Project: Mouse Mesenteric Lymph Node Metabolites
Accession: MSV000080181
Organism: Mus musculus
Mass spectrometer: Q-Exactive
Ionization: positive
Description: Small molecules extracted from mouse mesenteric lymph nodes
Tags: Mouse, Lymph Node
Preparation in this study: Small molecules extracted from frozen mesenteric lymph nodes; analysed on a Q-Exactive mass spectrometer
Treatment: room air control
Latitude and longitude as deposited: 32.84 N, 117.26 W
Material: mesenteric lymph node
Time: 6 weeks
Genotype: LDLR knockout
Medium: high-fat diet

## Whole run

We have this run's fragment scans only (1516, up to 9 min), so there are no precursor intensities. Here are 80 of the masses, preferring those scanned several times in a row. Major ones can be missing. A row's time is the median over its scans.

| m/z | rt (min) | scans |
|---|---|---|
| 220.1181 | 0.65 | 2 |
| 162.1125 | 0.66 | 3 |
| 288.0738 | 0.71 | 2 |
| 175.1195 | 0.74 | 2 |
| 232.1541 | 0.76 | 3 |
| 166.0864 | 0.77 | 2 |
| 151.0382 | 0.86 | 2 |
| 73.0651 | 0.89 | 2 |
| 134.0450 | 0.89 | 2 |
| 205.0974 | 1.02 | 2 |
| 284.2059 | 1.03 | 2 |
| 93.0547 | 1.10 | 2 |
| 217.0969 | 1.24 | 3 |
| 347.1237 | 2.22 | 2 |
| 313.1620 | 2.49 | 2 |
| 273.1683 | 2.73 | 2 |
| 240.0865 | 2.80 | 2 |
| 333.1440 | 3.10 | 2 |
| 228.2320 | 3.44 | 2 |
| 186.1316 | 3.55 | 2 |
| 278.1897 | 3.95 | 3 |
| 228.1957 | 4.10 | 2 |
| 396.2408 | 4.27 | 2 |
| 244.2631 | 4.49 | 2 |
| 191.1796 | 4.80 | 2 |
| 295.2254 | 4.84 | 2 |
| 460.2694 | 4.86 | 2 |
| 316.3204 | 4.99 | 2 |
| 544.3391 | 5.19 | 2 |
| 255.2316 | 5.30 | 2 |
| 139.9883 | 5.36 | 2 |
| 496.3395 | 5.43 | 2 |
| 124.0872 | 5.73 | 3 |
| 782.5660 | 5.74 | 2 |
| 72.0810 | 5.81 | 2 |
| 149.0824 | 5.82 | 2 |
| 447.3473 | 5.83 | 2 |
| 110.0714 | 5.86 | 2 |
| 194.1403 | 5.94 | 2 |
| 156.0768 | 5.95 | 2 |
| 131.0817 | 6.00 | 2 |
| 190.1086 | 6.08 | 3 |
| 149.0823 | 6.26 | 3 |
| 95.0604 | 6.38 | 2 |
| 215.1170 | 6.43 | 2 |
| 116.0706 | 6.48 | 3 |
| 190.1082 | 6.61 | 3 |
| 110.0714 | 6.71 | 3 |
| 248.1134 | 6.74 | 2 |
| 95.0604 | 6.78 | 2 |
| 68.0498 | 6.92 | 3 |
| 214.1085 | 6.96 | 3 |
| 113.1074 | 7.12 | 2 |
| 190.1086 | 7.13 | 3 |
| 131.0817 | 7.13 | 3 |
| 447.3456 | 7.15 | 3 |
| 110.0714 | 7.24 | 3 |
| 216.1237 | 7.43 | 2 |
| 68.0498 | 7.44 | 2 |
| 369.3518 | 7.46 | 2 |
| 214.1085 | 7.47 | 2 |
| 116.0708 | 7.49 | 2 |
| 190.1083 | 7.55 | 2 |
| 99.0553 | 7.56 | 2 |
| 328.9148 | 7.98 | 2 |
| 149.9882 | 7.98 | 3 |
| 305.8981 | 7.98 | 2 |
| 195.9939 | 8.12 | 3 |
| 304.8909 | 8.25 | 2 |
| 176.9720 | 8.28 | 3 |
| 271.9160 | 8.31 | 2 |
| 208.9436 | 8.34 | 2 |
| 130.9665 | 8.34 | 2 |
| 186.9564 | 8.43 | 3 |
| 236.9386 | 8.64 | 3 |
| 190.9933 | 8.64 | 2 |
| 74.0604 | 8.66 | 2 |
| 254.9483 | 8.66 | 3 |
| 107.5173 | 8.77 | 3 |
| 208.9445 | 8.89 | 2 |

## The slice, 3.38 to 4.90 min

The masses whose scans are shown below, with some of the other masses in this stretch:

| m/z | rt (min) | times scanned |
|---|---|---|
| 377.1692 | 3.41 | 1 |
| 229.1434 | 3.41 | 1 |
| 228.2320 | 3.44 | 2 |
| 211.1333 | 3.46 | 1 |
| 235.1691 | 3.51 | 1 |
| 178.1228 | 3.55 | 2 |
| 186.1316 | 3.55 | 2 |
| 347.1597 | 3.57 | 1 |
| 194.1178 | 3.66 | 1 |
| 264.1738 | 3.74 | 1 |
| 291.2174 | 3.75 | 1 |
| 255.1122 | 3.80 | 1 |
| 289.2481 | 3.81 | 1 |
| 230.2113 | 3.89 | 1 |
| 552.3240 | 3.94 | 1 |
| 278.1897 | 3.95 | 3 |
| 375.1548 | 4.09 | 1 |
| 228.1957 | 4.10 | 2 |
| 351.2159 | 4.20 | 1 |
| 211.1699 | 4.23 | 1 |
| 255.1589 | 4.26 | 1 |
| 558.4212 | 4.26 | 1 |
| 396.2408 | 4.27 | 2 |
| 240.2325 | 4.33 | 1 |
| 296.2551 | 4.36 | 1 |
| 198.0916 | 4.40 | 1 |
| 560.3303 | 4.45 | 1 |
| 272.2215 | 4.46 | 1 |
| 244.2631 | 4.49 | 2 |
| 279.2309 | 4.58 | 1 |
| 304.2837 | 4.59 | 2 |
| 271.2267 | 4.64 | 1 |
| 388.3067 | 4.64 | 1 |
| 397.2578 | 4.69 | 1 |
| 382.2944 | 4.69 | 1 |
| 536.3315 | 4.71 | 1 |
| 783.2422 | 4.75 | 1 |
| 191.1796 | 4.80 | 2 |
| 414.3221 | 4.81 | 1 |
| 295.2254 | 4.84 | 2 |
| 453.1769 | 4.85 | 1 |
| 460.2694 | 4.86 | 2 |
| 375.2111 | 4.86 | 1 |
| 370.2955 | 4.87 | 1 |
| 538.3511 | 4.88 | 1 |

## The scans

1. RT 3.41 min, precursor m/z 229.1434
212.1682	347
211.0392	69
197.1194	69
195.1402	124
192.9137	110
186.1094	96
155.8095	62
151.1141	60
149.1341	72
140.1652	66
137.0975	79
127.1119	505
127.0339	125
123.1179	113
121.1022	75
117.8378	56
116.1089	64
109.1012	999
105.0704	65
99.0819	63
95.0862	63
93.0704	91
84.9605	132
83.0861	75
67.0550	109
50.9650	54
Ion formula probably C12H21O4+.
Assigned peaks: 149.1341: C11H17+ (CH4O4 lost); 137.0975: C9H13O+ (C3H8O3 lost); 127.1119: C8H15O+; 123.1179: C9H15+; 121.1022: C9H13+; 109.1012: C8H13+; 105.0704: C8H9+; 99.0819: C6H11O+; 95.0862: C7H11+; 93.0704: C7H9+; 83.0861: C6H11+; 67.0550: C5H7+

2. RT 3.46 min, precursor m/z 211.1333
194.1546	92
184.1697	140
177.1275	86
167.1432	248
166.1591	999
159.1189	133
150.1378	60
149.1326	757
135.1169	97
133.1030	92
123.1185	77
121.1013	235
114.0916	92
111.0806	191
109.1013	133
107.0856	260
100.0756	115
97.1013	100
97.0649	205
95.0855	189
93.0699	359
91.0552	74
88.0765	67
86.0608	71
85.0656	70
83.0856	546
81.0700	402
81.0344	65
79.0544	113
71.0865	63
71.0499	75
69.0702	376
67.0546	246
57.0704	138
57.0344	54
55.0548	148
C12H19O3+; most likely C12H18O3 as [M+H]+. No structure assigned.
Assigned peaks: 167.1432: C11H19O+ (CO2 lost); 149.1326: C11H17+ (CH2O3 lost); 135.1169: C10H15+ (C2H4O3 lost); 121.1013: C9H13+ (C3H6O3 lost); 111.0806: C7H11O+; 109.1013: C8H13+; 107.0856: C8H11+; 97.1013: C7H13+; 97.0649: C6H9O+; 95.0855: C7H11+; 93.0699: C7H9+; 91.0552: C7H7+; 85.0656: C5H9O+; 83.0856: C6H11+; 81.0700: C6H9+; 81.0344: C5H5O+; 79.0544: C6H7+; 71.0865: C5H11+; 71.0499: C4H7O+; 69.0702: C5H9+; 67.0546: C5H7+; 57.0704: C4H9+; 57.0344: C3H5O+; 55.0548: C4H7+

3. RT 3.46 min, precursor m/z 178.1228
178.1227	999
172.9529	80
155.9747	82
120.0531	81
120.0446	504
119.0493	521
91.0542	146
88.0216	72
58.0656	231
C11H16NO+; most likely C11H15NO as [M+H]+. No structure assigned.
Assigned peaks: 178.1227: C11H16NO+ precursor; 120.0446: C7H6NO+ (C4H10 lost); 119.0493: C8H7O+ (C3H9N lost); 91.0542: C7H7+ (C4H9NO lost); 58.0656: C3H8N+

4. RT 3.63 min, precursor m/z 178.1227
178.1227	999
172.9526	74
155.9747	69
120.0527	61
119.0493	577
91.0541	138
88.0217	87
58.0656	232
Composition C11H16NO+; not identified further.
Chance of each structure for C11H16NO [M]+: (3-formylphenyl)methyl-trimethylazanium, C[N+](C)(C)Cc1cccc(C=O)c1 0.34; (2-formylphenyl)methyl-trimethylazanium, C[N+](C)(C)Cc1ccccc1C=O 0.27; trimethyl(phenacyl)azanium, C[N+](C)(C)CC(=O)c1ccccc1 0.16; (4-formylphenyl)methyl-trimethylazanium, C[N+](C)(C)Cc1ccc(C=O)cc1 0.04; something else 0.19
Assigned peaks: 178.1227: C11H16NO+ precursor; 119.0493: C8H7O+ (C3H9N lost); 91.0541: C7H7+ (C4H9NO lost); 58.0656: C3H8N+

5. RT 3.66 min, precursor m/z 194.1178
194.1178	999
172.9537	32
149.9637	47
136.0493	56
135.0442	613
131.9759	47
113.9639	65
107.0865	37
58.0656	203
Composition C11H16NO2+; not identified further.
Assigned peaks: 194.1178: C11H16NO2+ precursor; 135.0442: C8H7O2+ (C3H9N lost); 107.0865: C8H11+ (C3H5NO2 lost); 58.0656: C3H8N+

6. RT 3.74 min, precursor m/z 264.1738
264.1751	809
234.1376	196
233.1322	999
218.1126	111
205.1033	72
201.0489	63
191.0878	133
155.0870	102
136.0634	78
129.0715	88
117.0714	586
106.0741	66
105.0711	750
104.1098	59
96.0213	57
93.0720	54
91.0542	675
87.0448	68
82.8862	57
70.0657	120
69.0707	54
Likely Nortriptyline, CNCCC=C1c2ccccc2CCc2ccccc21 (C19H21N, [M+H]+).
Chance of each structure for C19H21N [M+H]+: Nortriptyline, CNCCC=C1c2ccccc2CCc2ccccc21 0.73; something else 0.27
Assigned peaks: 264.1751: C19H22N+ precursor; 233.1322: C18H17+ (CH5N lost); 205.1033: C16H13+ (*C=C1c2ccccc2CCc2ccccc21); 155.0870: C12H11+; 129.0715: C10H9+; 117.0714: C9H9+; 105.0711: C8H9+; 91.0542: C7H7+ benzyl/tropylium; 70.0657: C4H8N+; 69.0707: C5H9+

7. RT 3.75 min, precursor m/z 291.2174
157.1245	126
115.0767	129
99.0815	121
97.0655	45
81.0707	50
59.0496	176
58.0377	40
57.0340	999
[M+H]+ of C15H30O5; a weak lead is C=CCOCC(C)OCC(C)OCC(C)OCC(C)O or something close to it.
Chance of each structure for C15H30O5 [M+H]+: C=CCOCC(C)OCC(C)OCC(C)OCC(C)O 0.40; 2-[2-[2-(2-prop-2-enoxypropoxy)propoxy]propoxy]propan-1-ol, C=CCOC(C)COC(C)COC(C)COC(C)CO 0.18; something else 0.42
Assigned peaks: 115.0767: C6H11O2+; 99.0815: C6H11O+; 97.0655: C6H9O+; 81.0707: C6H9+; 59.0496: C3H7O+; 57.0340: C3H5O+

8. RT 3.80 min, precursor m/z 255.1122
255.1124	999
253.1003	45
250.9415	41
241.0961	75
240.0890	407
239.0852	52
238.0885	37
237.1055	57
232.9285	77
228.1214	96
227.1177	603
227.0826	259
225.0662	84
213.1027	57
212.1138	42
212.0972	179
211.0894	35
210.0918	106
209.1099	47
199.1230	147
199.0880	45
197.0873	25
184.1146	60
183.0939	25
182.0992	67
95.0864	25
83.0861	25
C15H15N2O2+; most likely C15H14N2O2 as [M+H]+. No structure assigned.
Assigned peaks: 255.1124: C15H15N2O2+ precursor; 241.0961: C14H13N2O2+ (CH2 lost); 238.0885: C15H12NO2+ (NH3 lost); 227.1177: C14H15N2O+ (CO lost); 227.0826: C13H11N2O2+ (C2H4 lost); 225.0662: C13H9N2O2+ (C2H6 lost); 210.0918: C14H12NO+ (CH3NO lost); 199.1230: C13H15N2+ (C2O2 lost); 199.0880: C12H11N2O+ (C3H4O lost); 95.0864: C7H11+

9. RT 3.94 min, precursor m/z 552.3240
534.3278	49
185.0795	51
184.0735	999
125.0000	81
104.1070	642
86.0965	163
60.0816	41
Tentatively the lipid LPC 18:2;O2 (C26H50NO9P, [M+H]+).
Assigned peaks: 184.0735: C5H15NO4P+; 125.0000: C2H6O4P+; 104.1070: C5H14NO+; 86.0965: C5H12N+; 60.0816: C3H10N+

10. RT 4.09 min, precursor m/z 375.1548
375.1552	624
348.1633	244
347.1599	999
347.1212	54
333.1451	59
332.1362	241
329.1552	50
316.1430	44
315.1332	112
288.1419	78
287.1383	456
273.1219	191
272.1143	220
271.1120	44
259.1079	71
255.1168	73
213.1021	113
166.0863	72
C19H23N2O6+; most likely C19H22N2O6 as [M+H]+. No structure assigned.
Chance of each structure for C19H22N2O6 [M+H]+: Cc1c(C=O)[nH]c(Cc2[nH]c(C=O)c(C)c2CCC(=O)O)c1CCC(=O)O 0.27; COC(=O)CCc1c(C=O)[nH]c(C=C2NC(=O)C(CCC(=O)O)=C2C)c1C (in silico) 0.04; COC(=O)CCc1c(C=C2NC(=O)C(C)=C2CCC(=O)O)[nH]c(C=O)c1C (in silico) 0.03; something else 0.66
Assigned peaks: 375.1552: C19H23N2O6+ precursor; 347.1599: C18H23N2O5+ (CO lost); 347.1212: C17H19N2O6+ (C2H4 lost); 333.1451: C17H21N2O5+ (C2H2O lost); 315.1332: C17H19N2O4+ (C2H4O2 lost); 287.1383: C16H19N2O3+ (C3H4O3 lost); 273.1219: C15H17N2O3+; 272.1143: C12H18NO6+; 259.1079: C14H15N2O3+; 213.1021: C13H13N2O+; 166.0863: C9H12NO2+

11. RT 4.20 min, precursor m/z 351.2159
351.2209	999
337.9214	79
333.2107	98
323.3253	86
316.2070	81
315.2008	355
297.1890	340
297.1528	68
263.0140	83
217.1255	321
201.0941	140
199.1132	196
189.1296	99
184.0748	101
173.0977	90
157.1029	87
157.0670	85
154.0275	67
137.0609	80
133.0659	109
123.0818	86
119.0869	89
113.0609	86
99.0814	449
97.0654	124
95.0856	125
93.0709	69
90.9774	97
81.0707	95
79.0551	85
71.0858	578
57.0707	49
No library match. No formula scored well. Small ions: 123.0818 C8H11O+, 113.0609 C6H9O2+, 95.0856 C7H11+, 93.0709 C7H9+, 81.0707 C6H9+, 79.0551 C6H7+, 71.0858 C5H11+, 57.0707 C4H9+.

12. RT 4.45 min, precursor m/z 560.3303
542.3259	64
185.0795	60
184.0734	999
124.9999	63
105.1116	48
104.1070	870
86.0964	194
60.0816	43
Ion formula probably C28H51NO8P+. A better scan would help confirm this.
Assigned peaks: 542.3259: C28H49NO7P+ (H2O lost); 184.0734: C5H15NO4P+; 124.9999: C2H6O4P+; 104.1070: C5H14NO+; 86.0964: C5H12N+; 60.0816: C3H10N+

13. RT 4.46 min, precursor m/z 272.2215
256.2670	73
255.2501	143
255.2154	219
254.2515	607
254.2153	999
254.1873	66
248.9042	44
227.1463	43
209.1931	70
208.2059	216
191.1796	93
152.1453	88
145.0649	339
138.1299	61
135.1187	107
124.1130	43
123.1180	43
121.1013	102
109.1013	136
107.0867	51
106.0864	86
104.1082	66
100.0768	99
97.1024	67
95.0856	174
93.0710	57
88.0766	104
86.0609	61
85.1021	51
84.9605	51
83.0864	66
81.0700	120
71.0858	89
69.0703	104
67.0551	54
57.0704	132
Composition C15H30NO3+; not identified further. Much of the strong signal is not assigned to this ion.

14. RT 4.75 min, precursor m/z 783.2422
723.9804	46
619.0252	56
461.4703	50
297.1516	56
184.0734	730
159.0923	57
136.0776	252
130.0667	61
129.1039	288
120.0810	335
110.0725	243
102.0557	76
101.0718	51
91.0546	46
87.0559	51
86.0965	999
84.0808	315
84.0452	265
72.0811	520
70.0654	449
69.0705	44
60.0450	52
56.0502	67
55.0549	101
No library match. No formula scored well. Small ions: 120.0810 C8H10N+, 102.0557 C4H8NO2+, 101.0718 C4H9N2O+, 87.0559 C3H7N2O+, 86.0965 C5H12N+, 84.0808 C5H10N+, 84.0452 C4H6NO+, 72.0811 C4H10N+, 70.0654 C4H8N+, 60.0450 C2H6NO+, 56.0502 C3H6N+, 55.0549 C4H7+.

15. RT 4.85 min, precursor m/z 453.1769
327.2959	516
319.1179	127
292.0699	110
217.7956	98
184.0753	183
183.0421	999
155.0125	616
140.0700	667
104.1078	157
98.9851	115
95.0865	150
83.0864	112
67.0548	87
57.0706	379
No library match. Formula candidates: C23H25N4O6+ 0.51. The first would be C23H24N4O6 as [M+H]+. If C23H25N4O6+: fragments: 184.0753 C12H10NO+, 140.0700 C7H10NO2+, 104.1078 C5H14NO+, 95.0865 C7H11+, 83.0864 C6H11+, 67.0548 C5H7+, 57.0706 C4H9+.

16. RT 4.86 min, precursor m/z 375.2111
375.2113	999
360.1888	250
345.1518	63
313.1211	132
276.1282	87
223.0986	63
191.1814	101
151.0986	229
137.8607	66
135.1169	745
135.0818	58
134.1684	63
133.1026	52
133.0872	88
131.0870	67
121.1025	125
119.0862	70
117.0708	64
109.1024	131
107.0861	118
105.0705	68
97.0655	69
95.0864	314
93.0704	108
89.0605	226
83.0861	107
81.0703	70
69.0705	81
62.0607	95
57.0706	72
Ion formula probably C20H32NaO5+. A better scan would help confirm this.
Assigned peaks: 375.2113: C20H32NaO5+ precursor; 223.0986: C12H15O4+; 191.1814: C14H23+; 135.1169: C10H15+; 135.0818: C9H11O+; 133.1026: C10H13+; 131.0870: C10H11+; 121.1025: C9H13+; 119.0862: C9H11+; 117.0708: C9H9+; 109.1024: C8H13+; 107.0861: C8H11+; 105.0705: C8H9+; 97.0655: C6H9O+; 95.0864: C7H11+; 93.0704: C7H9+; 83.0861: C6H11+; 81.0703: C6H9+; 69.0705: C5H9+; 57.0706: C4H9+

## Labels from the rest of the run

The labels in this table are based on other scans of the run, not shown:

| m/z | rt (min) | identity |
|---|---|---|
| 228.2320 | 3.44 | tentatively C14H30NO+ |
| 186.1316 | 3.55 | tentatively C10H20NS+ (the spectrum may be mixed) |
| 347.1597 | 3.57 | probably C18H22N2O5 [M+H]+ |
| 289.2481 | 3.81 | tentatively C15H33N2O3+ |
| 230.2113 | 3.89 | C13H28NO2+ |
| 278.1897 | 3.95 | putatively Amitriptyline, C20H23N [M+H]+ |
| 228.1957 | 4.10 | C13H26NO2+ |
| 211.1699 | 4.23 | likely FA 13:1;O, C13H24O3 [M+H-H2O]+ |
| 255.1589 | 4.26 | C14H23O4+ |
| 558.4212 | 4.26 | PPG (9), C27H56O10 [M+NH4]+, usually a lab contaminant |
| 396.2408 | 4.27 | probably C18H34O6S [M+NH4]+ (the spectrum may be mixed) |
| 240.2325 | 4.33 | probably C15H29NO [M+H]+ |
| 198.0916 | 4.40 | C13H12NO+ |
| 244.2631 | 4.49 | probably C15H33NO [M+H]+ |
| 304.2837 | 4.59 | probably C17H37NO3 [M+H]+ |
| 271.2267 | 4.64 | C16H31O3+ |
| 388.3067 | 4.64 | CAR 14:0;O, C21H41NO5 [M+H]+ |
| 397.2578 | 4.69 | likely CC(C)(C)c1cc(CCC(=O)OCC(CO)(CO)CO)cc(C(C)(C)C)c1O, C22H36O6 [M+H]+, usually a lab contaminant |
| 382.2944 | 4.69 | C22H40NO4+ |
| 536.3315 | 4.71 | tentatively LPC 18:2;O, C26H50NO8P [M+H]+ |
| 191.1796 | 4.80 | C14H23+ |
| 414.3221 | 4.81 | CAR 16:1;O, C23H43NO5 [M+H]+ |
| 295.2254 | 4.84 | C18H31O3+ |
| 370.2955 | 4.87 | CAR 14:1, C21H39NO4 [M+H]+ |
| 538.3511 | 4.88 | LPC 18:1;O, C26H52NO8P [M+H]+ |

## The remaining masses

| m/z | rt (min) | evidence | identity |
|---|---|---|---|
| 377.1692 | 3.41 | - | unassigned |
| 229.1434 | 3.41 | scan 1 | tentatively C12H21O4+ |
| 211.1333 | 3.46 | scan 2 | probably C12H18O3 [M+H]+ |
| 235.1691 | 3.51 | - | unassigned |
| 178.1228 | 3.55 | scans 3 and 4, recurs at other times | probably C11H15NO [M+H]+ (perhaps background, or a peak's tail) |
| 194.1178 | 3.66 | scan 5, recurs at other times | C11H16NO2+ (perhaps background, or a peak's tail) |
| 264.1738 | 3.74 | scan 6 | likely Nortriptyline, C19H21N [M+H]+ |
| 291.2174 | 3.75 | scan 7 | tentatively C=CCOCC(C)OCC(C)OCC(C)OCC(C)O or an isomer, C15H30O5 [M+H]+, usually a lab contaminant |
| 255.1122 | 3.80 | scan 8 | probably C15H14N2O2 [M+H]+ |
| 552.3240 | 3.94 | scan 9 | tentatively LPC 18:2;O2, C26H50NO9P [M+H]+ |
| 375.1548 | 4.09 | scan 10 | probably C19H22N2O6 [M+H]+ |
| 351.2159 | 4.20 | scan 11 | unassigned |
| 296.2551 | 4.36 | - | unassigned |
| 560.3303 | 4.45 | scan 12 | tentatively C28H51NO8P+ |
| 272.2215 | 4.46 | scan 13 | probably C15H30NO3+ (the spectrum may be mixed) |
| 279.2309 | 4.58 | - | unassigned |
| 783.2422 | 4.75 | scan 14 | unassigned |
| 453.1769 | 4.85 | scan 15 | unassigned |
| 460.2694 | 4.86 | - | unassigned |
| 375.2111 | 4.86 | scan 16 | tentatively C20H32NaO5+ |